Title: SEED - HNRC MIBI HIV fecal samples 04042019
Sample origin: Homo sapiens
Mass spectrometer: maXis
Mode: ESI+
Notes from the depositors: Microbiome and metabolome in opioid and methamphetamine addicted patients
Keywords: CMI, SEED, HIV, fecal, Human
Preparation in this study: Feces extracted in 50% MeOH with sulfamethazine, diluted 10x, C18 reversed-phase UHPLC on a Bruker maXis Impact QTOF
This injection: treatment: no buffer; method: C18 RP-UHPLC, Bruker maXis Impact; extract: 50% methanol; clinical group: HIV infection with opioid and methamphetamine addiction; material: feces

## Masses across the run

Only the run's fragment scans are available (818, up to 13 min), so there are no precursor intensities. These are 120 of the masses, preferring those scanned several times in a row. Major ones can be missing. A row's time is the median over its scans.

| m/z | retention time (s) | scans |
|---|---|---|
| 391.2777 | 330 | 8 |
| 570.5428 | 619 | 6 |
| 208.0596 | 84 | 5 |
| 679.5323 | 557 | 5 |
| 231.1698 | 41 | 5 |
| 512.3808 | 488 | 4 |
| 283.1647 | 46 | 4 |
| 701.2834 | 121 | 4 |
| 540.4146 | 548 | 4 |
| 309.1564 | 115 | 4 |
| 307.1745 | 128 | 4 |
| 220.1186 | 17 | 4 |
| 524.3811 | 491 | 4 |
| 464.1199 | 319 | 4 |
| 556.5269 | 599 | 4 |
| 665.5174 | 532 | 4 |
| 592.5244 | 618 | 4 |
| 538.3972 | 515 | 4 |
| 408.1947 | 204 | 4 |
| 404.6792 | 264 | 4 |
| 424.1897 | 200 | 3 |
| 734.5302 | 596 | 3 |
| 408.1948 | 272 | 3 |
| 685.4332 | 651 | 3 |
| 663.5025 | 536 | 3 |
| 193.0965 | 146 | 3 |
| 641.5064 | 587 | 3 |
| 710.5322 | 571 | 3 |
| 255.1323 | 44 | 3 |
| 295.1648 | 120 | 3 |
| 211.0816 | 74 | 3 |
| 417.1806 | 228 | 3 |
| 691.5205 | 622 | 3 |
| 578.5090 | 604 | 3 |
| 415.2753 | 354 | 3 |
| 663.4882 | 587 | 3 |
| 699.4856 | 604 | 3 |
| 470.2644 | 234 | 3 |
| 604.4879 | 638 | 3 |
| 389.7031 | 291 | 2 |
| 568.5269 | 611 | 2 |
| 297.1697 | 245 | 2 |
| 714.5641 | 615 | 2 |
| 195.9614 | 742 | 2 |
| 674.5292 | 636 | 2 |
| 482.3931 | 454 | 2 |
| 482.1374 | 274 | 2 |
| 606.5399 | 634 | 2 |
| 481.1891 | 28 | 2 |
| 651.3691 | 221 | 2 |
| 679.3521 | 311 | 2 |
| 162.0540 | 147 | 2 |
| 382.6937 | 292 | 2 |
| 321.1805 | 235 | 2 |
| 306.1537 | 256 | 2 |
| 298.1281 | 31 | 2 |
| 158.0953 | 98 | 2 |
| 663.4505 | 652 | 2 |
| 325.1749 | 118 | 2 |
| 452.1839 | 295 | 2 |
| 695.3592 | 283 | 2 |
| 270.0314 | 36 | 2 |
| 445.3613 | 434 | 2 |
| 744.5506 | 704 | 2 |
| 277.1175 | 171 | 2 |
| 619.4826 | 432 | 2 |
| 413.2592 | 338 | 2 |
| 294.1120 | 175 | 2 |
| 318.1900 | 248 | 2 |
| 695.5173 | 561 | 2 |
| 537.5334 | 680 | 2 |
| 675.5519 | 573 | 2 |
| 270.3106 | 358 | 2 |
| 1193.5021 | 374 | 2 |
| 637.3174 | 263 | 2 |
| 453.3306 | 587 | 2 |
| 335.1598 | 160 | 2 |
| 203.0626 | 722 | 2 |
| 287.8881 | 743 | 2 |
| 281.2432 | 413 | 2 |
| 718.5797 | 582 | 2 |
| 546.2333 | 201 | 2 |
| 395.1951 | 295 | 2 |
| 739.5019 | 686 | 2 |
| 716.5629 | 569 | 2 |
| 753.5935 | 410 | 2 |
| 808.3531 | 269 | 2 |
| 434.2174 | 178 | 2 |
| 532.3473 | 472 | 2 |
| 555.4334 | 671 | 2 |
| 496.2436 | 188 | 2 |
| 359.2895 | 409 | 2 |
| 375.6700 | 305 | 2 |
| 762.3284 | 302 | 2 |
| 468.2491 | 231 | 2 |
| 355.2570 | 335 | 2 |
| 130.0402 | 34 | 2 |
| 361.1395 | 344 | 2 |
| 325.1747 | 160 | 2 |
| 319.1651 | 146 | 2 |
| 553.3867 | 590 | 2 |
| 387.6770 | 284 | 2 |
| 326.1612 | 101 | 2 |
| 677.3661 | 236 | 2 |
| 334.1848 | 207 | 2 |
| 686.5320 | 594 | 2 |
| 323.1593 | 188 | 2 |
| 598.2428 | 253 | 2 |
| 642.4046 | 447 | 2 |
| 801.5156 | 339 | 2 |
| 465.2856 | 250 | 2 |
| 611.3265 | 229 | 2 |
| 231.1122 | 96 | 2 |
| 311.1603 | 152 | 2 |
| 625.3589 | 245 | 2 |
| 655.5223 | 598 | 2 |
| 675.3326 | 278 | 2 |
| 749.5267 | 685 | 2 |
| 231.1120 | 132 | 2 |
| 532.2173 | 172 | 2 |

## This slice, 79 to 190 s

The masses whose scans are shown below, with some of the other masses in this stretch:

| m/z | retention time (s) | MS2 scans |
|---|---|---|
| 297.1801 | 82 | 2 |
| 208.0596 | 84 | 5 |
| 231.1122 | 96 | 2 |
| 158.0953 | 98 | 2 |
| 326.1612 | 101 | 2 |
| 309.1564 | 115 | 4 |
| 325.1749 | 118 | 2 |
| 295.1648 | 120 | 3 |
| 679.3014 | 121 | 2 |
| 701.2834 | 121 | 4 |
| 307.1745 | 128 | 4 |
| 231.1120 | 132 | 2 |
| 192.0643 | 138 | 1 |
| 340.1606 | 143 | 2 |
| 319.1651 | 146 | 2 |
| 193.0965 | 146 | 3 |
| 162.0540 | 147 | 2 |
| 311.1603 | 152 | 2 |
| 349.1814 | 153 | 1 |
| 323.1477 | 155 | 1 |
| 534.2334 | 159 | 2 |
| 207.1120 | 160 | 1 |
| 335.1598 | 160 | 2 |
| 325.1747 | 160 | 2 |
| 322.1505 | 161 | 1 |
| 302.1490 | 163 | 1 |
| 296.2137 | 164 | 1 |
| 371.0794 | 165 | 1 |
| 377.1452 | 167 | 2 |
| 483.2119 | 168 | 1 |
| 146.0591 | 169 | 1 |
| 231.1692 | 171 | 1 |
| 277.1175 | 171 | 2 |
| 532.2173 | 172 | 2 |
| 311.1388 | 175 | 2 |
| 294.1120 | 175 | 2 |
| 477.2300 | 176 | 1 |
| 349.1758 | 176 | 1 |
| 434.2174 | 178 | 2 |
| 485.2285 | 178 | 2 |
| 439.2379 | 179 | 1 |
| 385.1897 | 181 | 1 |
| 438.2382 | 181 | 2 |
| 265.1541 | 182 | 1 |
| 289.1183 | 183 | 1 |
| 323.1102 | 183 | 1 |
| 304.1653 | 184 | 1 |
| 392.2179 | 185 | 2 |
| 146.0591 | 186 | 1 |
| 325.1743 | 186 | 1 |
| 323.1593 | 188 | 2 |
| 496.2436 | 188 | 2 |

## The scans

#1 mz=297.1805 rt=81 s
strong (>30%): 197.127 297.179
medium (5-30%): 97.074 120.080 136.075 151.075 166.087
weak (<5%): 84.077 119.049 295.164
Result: Best ion formula, uncertain: C15H25N2O4+. A better scan would help confirm this. Estimated probability 0.73.
Peaks:
97.074 C5H9N2+
119.049 C8H7O+
120.080 C8H10N+
136.075 C8H10NO+
151.075 C9H11O2+
197.127 C10H17N2O2+
297.179 C15H25N2O4+ precursor

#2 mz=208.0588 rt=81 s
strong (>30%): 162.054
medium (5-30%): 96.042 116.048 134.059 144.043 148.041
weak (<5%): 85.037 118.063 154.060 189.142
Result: Likely formula C10H9NO4 ([M+H]+, ion C10H10NO4+). Estimated probability 0.96.
Structure candidates for C10H9NO4 [M+H]+, most likely first:
2-(7-hydroxy-2-oxo-1,3-dihydroindol-3-yl)acetic acid, O=C(O)CC1C(=O)Nc2c(O)cccc21 0.14
2-(6-hydroxy-2-oxo-1,3-dihydroindol-3-yl)acetic acid, O=C(O)CC1C(=O)Nc2cc(O)ccc21 0.05
2-(5-hydroxy-2-oxo-1,3-dihydroindol-3-yl)acetic acid, O=C(O)CC1C(=O)Nc2ccc(O)cc21 (in silico) 0.03
none of these 0.78
Peaks:
116.048 C8H6N+
134.059 C8H8NO+
144.043 C9H6NO+
162.054 C9H8NO2+

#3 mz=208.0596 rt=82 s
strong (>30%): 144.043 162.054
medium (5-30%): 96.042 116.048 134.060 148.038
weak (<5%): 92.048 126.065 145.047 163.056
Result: Likely formula C10H9NO4 ([M+H]+, ion C10H10NO4+). Estimated probability 0.99.
Structure candidates for C10H9NO4 [M+H]+, most likely first:
2-(7-hydroxy-2-oxo-1,3-dihydroindol-3-yl)acetic acid, O=C(O)CC1C(=O)Nc2c(O)cccc21 0.14
2-(6-hydroxy-2-oxo-1,3-dihydroindol-3-yl)acetic acid, O=C(O)CC1C(=O)Nc2cc(O)ccc21 0.05
2-(5-hydroxy-2-oxo-1,3-dihydroindol-3-yl)acetic acid, O=C(O)CC1C(=O)Nc2ccc(O)cc21 (in silico) 0.03
none of these 0.78
Peaks:
96.042 C5H6NO+
116.048 C8H6N+
134.060 C8H8NO+
144.043 C9H6NO+
148.038 C8H6NO2+
162.054 C9H8NO2+

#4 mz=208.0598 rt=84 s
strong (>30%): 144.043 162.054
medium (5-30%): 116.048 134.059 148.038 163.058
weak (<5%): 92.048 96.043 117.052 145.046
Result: Likely formula C10H9NO4 ([M+H]+, ion C10H10NO4+). Estimated probability 1.00.
Structure candidates for C10H9NO4 [M+H]+, most likely first:
2-(7-hydroxy-2-oxo-1,3-dihydroindol-3-yl)acetic acid, O=C(O)CC1C(=O)Nc2c(O)cccc21 0.14
2-(6-hydroxy-2-oxo-1,3-dihydroindol-3-yl)acetic acid, O=C(O)CC1C(=O)Nc2cc(O)ccc21 0.05
2-(5-hydroxy-2-oxo-1,3-dihydroindol-3-yl)acetic acid, O=C(O)CC1C(=O)Nc2ccc(O)cc21 (in silico) 0.03
none of these 0.78
Peaks:
116.048 C8H6N+
134.059 C8H8NO+
144.043 C9H6NO+
148.038 C8H6NO2+
162.054 C9H8NO2+

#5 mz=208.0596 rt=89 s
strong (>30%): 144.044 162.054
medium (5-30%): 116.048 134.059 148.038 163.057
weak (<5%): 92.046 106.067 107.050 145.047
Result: Likely formula C10H9NO4 ([M+H]+, ion C10H10NO4+). Estimated probability 1.00. Likely class: Indoles and derivatives.
Structure candidates for C10H9NO4 [M+H]+, most likely first:
2-(7-hydroxy-2-oxo-1,3-dihydroindol-3-yl)acetic acid, O=C(O)CC1C(=O)Nc2c(O)cccc21 0.14
2-(6-hydroxy-2-oxo-1,3-dihydroindol-3-yl)acetic acid, O=C(O)CC1C(=O)Nc2cc(O)ccc21 0.05
2-(5-hydroxy-2-oxo-1,3-dihydroindol-3-yl)acetic acid, O=C(O)CC1C(=O)Nc2ccc(O)cc21 (in silico) 0.03
none of these 0.78
Peaks:
116.048 C8H6N+
134.059 C8H8NO+
144.044 C9H6NO+
148.038 C8H6NO2+
162.054 C9H8NO2+

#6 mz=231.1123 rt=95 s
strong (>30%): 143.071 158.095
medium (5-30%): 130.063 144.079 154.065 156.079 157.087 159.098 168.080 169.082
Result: [M+H]+ of Tetrahydroharman-3-carboxylic acid (C13H14N2O2); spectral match. CC1NC(C(=O)O)Cc2c1[nH]c1ccccc21 Isomers are not excluded.
Peaks:
130.063 C9H8N+ indolylmethyl (quinolinium)
144.079 C10H10N+
154.065 C11H8N+
156.079 C11H10N+
158.095 C11H12N+
168.080 C12H10N+

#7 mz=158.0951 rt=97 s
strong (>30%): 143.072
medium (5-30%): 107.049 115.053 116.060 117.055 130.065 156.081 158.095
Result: Ion formula C11H12N+; adduct and structure open. Estimated probability 1.00.
Peaks:
115.053 C9H7+
130.065 C9H8N+
158.095 C11H12N+ precursor

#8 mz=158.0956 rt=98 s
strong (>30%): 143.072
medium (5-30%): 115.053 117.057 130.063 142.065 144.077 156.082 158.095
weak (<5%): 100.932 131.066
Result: Ion formula C11H12N+; adduct and structure open. May be an in-source fragment. Estimated probability 1.00.
Peaks:
115.053 C9H7+
130.063 C9H8N+
142.065 C10H8N+
158.095 C11H12N+ precursor

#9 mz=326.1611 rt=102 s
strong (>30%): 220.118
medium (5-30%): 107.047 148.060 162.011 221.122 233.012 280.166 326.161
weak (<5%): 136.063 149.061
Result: Best ion formula, uncertain: C17H20N5O2+. Estimated probability 0.67.
Structure candidates for C17H19N5O2 [M+H]+, most likely first:
4-[[[9-(oxan-2-yl)purin-6-yl]amino]methyl]phenol, Oc1ccc(CNc2ncnc3c2ncn3C2CCCCO2)cc1 0.43
2-[[[9-(oxan-2-yl)purin-6-yl]amino]methyl]phenol, Oc1ccccc1CNc1ncnc2c1ncn2C1CCCCO1 0.03
none of these 0.54
Peaks:
107.047 C7H7O+
148.060 C6H6N5+
220.118 C10H14N5O+
326.161 C17H20N5O2+ precursor

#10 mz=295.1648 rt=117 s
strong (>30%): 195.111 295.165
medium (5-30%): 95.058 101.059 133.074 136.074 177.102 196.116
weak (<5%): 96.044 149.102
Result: Ion formula C15H23N2O4+; adduct and structure open. Estimated probability 1.00.
Peaks:
96.044 C5H6NO+
101.059 C5H9O2+
133.074 C8H9N2+
136.074 C8H10NO+
177.102 C10H13N2O+
195.111 C10H15N2O2+
295.165 C15H23N2O4+ precursor

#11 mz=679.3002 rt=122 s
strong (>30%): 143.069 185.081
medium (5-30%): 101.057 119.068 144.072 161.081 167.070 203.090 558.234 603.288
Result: Likely formula C27H50O19 ([M+H]+, ion C27H51O19+). A better scan would help confirm this. Estimated probability 0.74.
Peaks:
119.068 C5H11O3+
143.069 C7H11O3+
161.081 C7H13O4+
167.070 C9H11O3+
185.081 C9H13O4+
203.090 C9H15O5+

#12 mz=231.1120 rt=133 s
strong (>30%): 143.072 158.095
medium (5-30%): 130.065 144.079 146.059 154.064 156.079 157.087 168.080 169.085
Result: C13H14N2O2, seen as [M+H]+. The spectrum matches Tetrahydroharman-3-carboxylic acid, CC1NC(C(=O)O)Cc2c1[nH]c1ccccc21 (MSI level 2).
Peaks:
130.065 C9H8N+ indolylmethyl (quinolinium)
144.079 C10H10N+
146.059 C9H8NO+
154.064 C11H8N+
156.079 C11H10N+
158.095 C11H12N+
168.080 C12H10N+

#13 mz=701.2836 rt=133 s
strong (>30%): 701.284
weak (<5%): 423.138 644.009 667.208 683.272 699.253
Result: Comes out with scan 11, and the two masses fit one molecule, C27H50O19, as [M+H]+ there and [M+Na]+ here. So this ion is probably C27H50NaO19+.

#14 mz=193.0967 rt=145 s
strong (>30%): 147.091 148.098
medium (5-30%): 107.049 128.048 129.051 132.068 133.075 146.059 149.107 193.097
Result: Likely formula C10H12N2O2 ([M+H]+, ion C10H13N2O2+). Estimated probability 0.94.
Peaks:
107.049 C7H7O+
128.048 C9H6N+
133.075 C8H9N2+
146.059 C9H8NO+
147.091 C9H11N2+
149.107 C9H13N2+
193.097 C10H13N2O2+ precursor

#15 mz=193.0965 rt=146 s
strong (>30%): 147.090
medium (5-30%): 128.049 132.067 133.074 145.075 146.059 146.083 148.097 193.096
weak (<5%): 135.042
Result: Likely formula C10H12N2O2 ([M+H]+, ion C10H13N2O2+). Estimated probability 0.95.
Peaks:
128.049 C9H6N+
133.074 C8H9N2+
135.042 C8H7O2+
145.075 C9H9N2+
146.059 C9H8NO+
147.090 C9H11N2+
193.096 C10H13N2O2+ precursor

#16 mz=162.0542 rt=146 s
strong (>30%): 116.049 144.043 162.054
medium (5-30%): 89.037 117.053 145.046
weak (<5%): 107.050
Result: Likely formula C9H7NO2 ([M+H]+, ion C9H8NO2+). Estimated probability 0.99.
Structure candidates for C9H7NO2 [M+H]+, most likely first:
2,4-Quinolinediol, Oc1cc(O)c2ccccc2n1 0.18
2,8-Quinolinediol, O=c1ccc2cccc(O)c2[nH]1 0.06
quinoline-2,6-diol, Oc1ccc2nc(O)ccc2c1 0.04
7-hydroxy-1H-quinolin-2-one, O=c1ccc2ccc(O)cc2[nH]1 0.04
none of these 0.68
Peaks:
89.037 C7H5+
116.049 C8H6N+
144.043 C9H6NO+
162.054 C9H8NO2+ precursor

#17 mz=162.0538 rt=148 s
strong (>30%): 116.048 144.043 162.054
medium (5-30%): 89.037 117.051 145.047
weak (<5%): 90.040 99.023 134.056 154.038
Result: Likely formula C9H7NO2 ([M+H]+, ion C9H8NO2+). Estimated probability 0.98.
Structure candidates for C9H7NO2 [M+H]+, most likely first:
2,4-Quinolinediol, Oc1cc(O)c2ccccc2n1 0.18
2,8-Quinolinediol, O=c1ccc2cccc(O)c2[nH]1 0.06
quinoline-2,6-diol, Oc1ccc2nc(O)ccc2c1 0.04
7-hydroxy-1H-quinolin-2-one, O=c1ccc2ccc(O)cc2[nH]1 0.04
none of these 0.68
Peaks:
89.037 C7H5+
116.048 C8H6N+
144.043 C9H6NO+
162.054 C9H8NO2+ precursor

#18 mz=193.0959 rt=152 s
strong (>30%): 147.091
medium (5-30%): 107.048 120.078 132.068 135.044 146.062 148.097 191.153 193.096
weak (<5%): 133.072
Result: Ion formula C10H13N2O2+; adduct and structure open. Estimated probability 1.00.
Peaks:
107.048 C7H7O+
135.044 C8H7O2+
147.091 C9H11N2+
193.096 C10H13N2O2+ precursor

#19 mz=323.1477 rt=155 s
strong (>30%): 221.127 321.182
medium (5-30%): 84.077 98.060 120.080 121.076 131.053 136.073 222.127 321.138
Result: Small ions: 120.080 C8H10N+, 98.060 C5H8NO+.

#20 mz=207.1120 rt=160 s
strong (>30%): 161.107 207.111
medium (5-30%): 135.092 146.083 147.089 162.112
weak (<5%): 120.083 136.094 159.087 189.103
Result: Ion formula C11H15N2O2+; adduct and structure open. Estimated probability 0.93.
Peaks:
135.092 C8H11N2+
147.089 C9H11N2+
161.107 C10H13N2+
207.111 C11H15N2O2+ precursor

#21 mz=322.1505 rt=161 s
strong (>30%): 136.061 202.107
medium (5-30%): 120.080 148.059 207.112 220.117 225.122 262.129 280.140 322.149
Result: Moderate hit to famciclovir, O(CC(CCn1cnc2cnc(N)nc21)COC(C)=O)C(C)=O; C14H19N5O4 as [M+H]+. The formula is firmer than the structure.
Peaks:
148.059 C5H10NO4+
220.117 C10H14N5O+
262.129 C12H16N5O2+
280.140 C12H18N5O3+
322.149 C14H20N5O4+ precursor

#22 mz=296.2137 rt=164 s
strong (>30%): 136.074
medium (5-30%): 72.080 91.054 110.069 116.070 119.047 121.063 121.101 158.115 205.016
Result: Small ions: 121.101 C9H13+, 91.054 C7H7+, 72.080 C4H10N+. Commonly read as 91.054 (benzyl or tropylium), though other structures fit.

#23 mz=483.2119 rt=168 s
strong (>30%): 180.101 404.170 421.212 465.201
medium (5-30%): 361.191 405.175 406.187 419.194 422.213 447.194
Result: Likely formula C26H30N2O7 ([M+H]+, ion C26H31N2O7+). Estimated probability 0.88.
Peaks:
180.101 C10H14NO2+
419.194 C25H27N2O4+
421.212 C25H29N2O4+
465.201 C26H29N2O6+

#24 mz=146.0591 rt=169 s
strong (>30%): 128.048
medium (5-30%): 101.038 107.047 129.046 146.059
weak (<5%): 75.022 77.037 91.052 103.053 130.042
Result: Ion formula C9H8NO+; adduct and structure open. Estimated probability 1.00. Likely class: Isoquinolines and derivatives.
Peaks:
91.052 C7H7+
101.038 C8H5+
103.053 C8H7+
128.048 C9H6N+
146.059 C9H8NO+ precursor

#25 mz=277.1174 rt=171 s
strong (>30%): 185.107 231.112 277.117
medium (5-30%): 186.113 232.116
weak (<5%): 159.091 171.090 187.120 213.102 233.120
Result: Likely formula C14H16N2O4 ([M+H]+, ion C14H17N2O4+). Estimated probability 0.83.
Peaks:
185.107 C12H13N2+
231.112 C13H15N2O2+
277.117 C14H17N2O4+ precursor

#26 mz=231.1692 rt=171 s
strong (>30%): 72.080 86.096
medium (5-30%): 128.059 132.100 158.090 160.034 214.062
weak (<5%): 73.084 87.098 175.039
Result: Likely formula C11H22N2O3 ([M+H]+, ion C11H23N2O3+). Estimated probability 0.96.
Structure candidates for C11H22N2O3 [M+H]+, most likely first:
Valylleucine, CC(C)CC(NC(=O)C(N)C(C)C)C(=O)O 0.08
ValylIsoleucine, CCC(C)C(NC(=O)C(N)C(C)C)C(=O)O 0.05
none of these 0.87
Peaks:
72.080 C4H10N+
86.096 C5H12N+
132.100 C6H14NO2+

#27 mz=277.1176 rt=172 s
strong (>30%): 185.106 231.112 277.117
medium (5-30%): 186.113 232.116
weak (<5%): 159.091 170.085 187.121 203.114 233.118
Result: Likely formula C14H16N2O4 ([M+H]+, ion C14H17N2O4+). Estimated probability 0.83.
Peaks:
159.091 C10H11N2+
185.106 C12H13N2+
231.112 C13H15N2O2+
277.117 C14H17N2O4+ precursor

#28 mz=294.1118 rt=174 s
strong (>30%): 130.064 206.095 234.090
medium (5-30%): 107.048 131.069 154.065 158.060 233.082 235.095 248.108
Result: Likely formula C18H15NO3 ([M+H]+, ion C18H16NO3+). Estimated probability 0.88.
Peaks:
107.048 C7H7O+
130.064 C9H8N+
154.065 C11H8N+
158.060 C10H8NO+
206.095 C15H12N+
234.090 C16H12NO+

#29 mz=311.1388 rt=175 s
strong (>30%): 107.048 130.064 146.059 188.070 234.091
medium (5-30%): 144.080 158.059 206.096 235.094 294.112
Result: [M+H]+ of C18H18N2O3; a weak lead is O=C(O)C(Cc1c[nH]c2ccccc12)NCc1ccc(O)cc1 or something close to it. Estimated probability 0.51.
Structure candidates for C18H18N2O3 [M+H]+, most likely first:
O=C(O)C(Cc1c[nH]c2ccccc12)NCc1ccc(O)cc1 0.28
O=C(O)C(Cc1c[nH]c2ccccc12)NCc1ccccc1O 0.04
none of these 0.68
Peaks:
107.048 C7H7O+
130.064 C9H8N+
144.080 C10H10N+
146.059 C9H8NO+
158.059 C10H8NO+
188.070 C11H10NO2+
206.096 C15H12N+
234.091 C16H12NO+
294.112 C18H16NO3+

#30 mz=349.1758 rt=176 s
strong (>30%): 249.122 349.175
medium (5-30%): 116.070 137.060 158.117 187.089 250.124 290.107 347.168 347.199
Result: Small ions: 158.117 C8H16NO2+, 116.070 C5H10NO2+.

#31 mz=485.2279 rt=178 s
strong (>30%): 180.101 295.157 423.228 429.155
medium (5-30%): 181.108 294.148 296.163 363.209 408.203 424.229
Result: Ranked ion formulas (unconfirmed): C26H33N2O7+ 0.28; C23H37N2O7S+ 0.09.

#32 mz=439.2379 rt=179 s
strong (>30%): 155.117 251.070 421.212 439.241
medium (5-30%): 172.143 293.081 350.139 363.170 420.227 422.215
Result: [M+H]+ of C25H31N3O4, probably Lunarine, O=C1CCC23C=CC(=O)NCCCCNCCCNC(=O)C=Cc4ccc(c2c4)OC3C1. The selected precursor is its M+1 isotope peak. Estimated probability 0.76.

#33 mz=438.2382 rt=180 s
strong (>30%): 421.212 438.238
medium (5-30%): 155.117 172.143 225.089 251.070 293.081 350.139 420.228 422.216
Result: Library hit: Lunarine; C25H31N3O4; [M+H]+; O=C1CCC23C=CC(=O)NCCCCNCCCNC(=O)C=Cc4ccc(c2c4)OC3C1.
Peaks:
155.117 C8H15N2O+
172.143 C8H18N3O+
225.089 C15H13O2+
251.070 C16H11O3+
293.081 C18H13O4+
350.139 C21H20NO4+
420.228 C25H30N3O3+
421.212 C25H29N2O4+
438.238 C25H32N3O4+ precursor

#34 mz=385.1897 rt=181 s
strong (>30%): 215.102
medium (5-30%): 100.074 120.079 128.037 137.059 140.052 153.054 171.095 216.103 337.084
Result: [M+H]+ of C17H28N4O4S; best candidate, uncertain: CC(C)c1nc(CN(C)C(=O)NC(CCN2CCOCC2)C(=O)O)cs1. Estimated probability 0.70.
Structure candidates for C17H28N4O4S [M+H]+, most likely first:
CC(C)c1nc(CN(C)C(=O)NC(CCN2CCOCC2)C(=O)O)cs1 0.70
none of these 0.30
Peaks:
100.074 C5H10NO+
120.079 C8H10N+
137.059 C8H9O2+
140.052 C7H10NS+
153.054 C8H9O3+
215.102 C9H15N2O4+

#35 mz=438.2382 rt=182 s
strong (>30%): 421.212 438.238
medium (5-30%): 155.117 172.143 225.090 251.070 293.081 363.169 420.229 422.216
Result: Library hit: Lunarine; C25H31N3O4; [M+H]+; O=C1CCC23C=CC(=O)NCCCCNCCCNC(=O)C=Cc4ccc(c2c4)OC3C1.
Peaks:
155.117 C8H15N2O+
172.143 C8H18N3O+
225.090 C15H13O2+
251.070 C16H11O3+
293.081 C18H13O4+
363.169 C22H23N2O3+
421.212 C25H29N2O4+
438.238 C25H32N3O4+ precursor

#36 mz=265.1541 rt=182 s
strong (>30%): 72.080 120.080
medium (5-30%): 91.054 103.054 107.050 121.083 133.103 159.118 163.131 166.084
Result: Likely formula C14H20N2O3 ([M+H]+, ion C14H21N2O3+). Estimated probability 0.98. Likely class: Carboxylic acids and derivatives.
Peaks:
72.080 C4H10N+
91.054 C7H7+
103.054 C8H7+
107.050 C7H7O+
120.080 C8H10N+
166.084 C9H12NO2+

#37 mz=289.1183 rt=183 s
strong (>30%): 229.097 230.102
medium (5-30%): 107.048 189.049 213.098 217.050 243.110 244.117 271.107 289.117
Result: Likely formula C15H16N2O4 ([M+H]+, ion C15H17N2O4+). Estimated probability 0.74.
Peaks:
107.048 C7H7O+
229.097 C13H13N2O2+
243.110 C14H15N2O2+
271.107 C15H15N2O3+
289.117 C15H17N2O4+ precursor

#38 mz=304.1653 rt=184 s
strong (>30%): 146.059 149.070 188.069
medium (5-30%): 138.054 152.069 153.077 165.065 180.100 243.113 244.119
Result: [M+H]+ of C16H21N3O3; a weak lead is Val-trp, CC(C)C(N)C(=O)NC(Cc1c[nH]c2ccccc12)C(=O)O or something close to it. A better scan would help confirm this. Estimated probability 0.54.
Peaks:
138.054 C7H8NO2+
146.059 C9H8NO+
149.070 C8H9N2O+
152.069 C8H10NO2+
165.065 C8H9N2O2+
180.100 C10H14NO2+
188.069 C11H10NO2+
243.113 C14H15N2O2+

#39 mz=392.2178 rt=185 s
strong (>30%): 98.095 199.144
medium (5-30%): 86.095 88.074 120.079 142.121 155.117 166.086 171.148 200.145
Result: Best ion formula, uncertain: C20H30N3O5+. Estimated probability 0.62.
Peaks:
86.095 C5H12N+
88.074 C4H10NO+
98.095 C6H12N+
120.079 C8H10N+
142.121 C8H16NO+
155.117 C8H15N2O+
166.086 C9H12NO2+
171.148 C9H19N2O+
199.144 C10H19N2O2+

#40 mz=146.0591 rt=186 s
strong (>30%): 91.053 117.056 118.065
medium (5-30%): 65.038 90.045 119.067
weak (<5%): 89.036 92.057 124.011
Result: Ion formula C9H8NO+; adduct and structure open. Estimated probability 1.00.
Peaks:
65.038 C5H5+
91.053 C7H7+
118.065 C8H8N+

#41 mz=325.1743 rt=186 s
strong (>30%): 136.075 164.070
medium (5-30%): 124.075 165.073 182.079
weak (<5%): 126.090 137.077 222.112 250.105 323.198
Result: Best ion formula, uncertain: C16H25N2O5+. This spectrum alone may not be enough to confirm it. Estimated probability 0.69.
Peaks:
124.075 C7H10NO+
136.075 C8H10NO+
164.070 C9H10NO2+
182.079 C9H12NO3+
250.105 C13H16NO4+

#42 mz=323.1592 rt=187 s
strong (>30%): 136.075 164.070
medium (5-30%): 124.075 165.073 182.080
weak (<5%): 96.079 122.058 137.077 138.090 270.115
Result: Ion formula C16H23N2O5+; adduct and structure open. Estimated probability 0.98.
Peaks:
124.075 C7H10NO+
136.075 C8H10NO+
164.070 C9H10NO2+
182.080 C9H12NO3+

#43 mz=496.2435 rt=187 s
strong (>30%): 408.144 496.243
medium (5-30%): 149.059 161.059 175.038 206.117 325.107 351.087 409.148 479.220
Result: Likely formula C27H33N3O6 ([M+H]+, ion C27H34N3O6+). Estimated probability 0.76.
Structure candidates for C27H33N3O6 [M+H]+, most likely first:
COc1ccc2cc1Oc1cc(cc(OC)c1O)C=CC(=O)NCCCCNCCCNC(=O)C=C2 0.07
COc1cc2cc(OC)c1C=CC(=O)NCCCCNCCCNC(=O)C=Cc1ccc(O)c(c1)O2 0.04
COc1cc2ccc1Oc1cc(cc(OC)c1O)C=CC(=O)NCCCCNCCCNC(=O)C=C2 (in silico) 0.04
none of these 0.85
Peaks:
149.059 C9H9O2+
161.059 C10H9O2+
175.038 C10H7O3+
206.117 C12H16NO2+
325.107 C19H17O5+
351.087 C20H15O6+
408.144 C23H22NO6+
496.243 C27H34N3O6+ precursor

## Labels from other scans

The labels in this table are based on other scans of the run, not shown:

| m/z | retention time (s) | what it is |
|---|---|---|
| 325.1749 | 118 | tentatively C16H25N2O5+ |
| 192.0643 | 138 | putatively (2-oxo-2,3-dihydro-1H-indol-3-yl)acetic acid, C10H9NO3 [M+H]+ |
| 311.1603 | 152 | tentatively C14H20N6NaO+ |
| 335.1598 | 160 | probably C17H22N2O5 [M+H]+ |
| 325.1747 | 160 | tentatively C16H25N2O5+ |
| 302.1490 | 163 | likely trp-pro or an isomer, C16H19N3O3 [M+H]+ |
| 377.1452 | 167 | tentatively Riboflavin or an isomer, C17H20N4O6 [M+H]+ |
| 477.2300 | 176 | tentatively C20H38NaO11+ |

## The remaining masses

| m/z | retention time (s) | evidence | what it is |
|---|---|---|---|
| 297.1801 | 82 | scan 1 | tentatively C15H25N2O4+ |
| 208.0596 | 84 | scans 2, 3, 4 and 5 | probably C10H9NO4 [M+H]+ |
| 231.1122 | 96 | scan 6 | putatively Tetrahydroharman-3-carboxylic acid, C13H14N2O2 [M+H]+ |
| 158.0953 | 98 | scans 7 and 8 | C11H12N+ |
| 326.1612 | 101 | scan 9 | tentatively C17H20N5O2+ |
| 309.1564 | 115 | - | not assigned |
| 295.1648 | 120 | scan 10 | C15H23N2O4+ |
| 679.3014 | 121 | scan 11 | probably C27H50O19 [M+H]+ |
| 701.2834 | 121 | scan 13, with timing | probably [M+Na]+ of the molecule that gives 679.3014 (C27H50O19) |
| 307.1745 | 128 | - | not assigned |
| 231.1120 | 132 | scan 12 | putatively Tetrahydroharman-3-carboxylic acid, C13H14N2O2 [M+H]+ |
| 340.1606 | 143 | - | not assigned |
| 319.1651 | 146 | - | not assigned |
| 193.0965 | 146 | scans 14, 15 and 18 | probably C10H12N2O2 [M+H]+ |
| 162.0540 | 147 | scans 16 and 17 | probably C9H7NO2 [M+H]+ |
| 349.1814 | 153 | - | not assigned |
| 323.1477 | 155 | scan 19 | not assigned |
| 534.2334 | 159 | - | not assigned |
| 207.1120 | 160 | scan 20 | C11H15N2O2+ |
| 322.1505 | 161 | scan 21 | tentatively famciclovir or an isomer, C14H19N5O4 [M+H]+ |
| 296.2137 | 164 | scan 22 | not assigned |
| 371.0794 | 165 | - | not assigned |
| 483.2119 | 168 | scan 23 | probably C26H30N2O7 [M+H]+ |
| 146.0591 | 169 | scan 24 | C9H8NO+ |
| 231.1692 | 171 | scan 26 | probably C11H22N2O3 [M+H]+ |
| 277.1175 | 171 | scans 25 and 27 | probably C14H16N2O4 [M+H]+ |
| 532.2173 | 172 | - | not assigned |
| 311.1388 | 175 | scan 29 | tentatively O=C(O)C(Cc1c[nH]c2ccccc12)NCc1ccc(O)cc1 or an isomer, C18H18N2O3 [M+H]+ |
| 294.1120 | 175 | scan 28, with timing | probably [M+H-NH3]+ of the molecule that gives 311.1388 (tentatively O=C(O)C(Cc1c[nH]c2ccccc12)NCc1ccc(O)cc1 or an isomer) |
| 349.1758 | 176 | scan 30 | not assigned |
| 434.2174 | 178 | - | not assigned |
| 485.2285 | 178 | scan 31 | not assigned |
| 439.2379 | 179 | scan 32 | perhaps an isotope peak of C25H32N3O4+ |
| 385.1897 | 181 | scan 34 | tentatively CC(C)c1nc(CN(C)C(=O)NC(CCN2CCOCC2)C(=O)O)cs1, C17H28N4O4S [M+H]+ |
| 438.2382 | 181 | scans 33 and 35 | putatively Lunarine, C25H31N3O4 [M+H]+ |
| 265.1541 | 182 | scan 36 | probably C14H20N2O3 [M+H]+ |
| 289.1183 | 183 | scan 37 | probably C15H16N2O4 [M+H]+ |
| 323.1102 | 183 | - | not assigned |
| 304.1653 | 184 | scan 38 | tentatively Val-trp or an isomer, C16H21N3O3 [M+H]+ |
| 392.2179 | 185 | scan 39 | tentatively C20H30N3O5+ |
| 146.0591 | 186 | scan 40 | C9H8NO+ |
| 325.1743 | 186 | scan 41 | tentatively C16H25N2O5+ |
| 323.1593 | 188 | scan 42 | C16H23N2O5+ |
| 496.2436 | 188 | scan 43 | probably C27H33N3O6 [M+H]+ |

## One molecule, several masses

- At 121 s, 2 masses probably come from one molecule, C27H50O19: 679.3014 [M+H]+ and 701.2834 [M+Na]+.
- At 175 s, 2 masses probably come from one molecule, tentatively O=C(O)C(Cc1c[nH]c2ccccc12)NCc1ccc(O)cc1 or an isomer (C18H18N2O3): 311.1388 [M+H]+ and 294.1120 [M+H-NH3]+.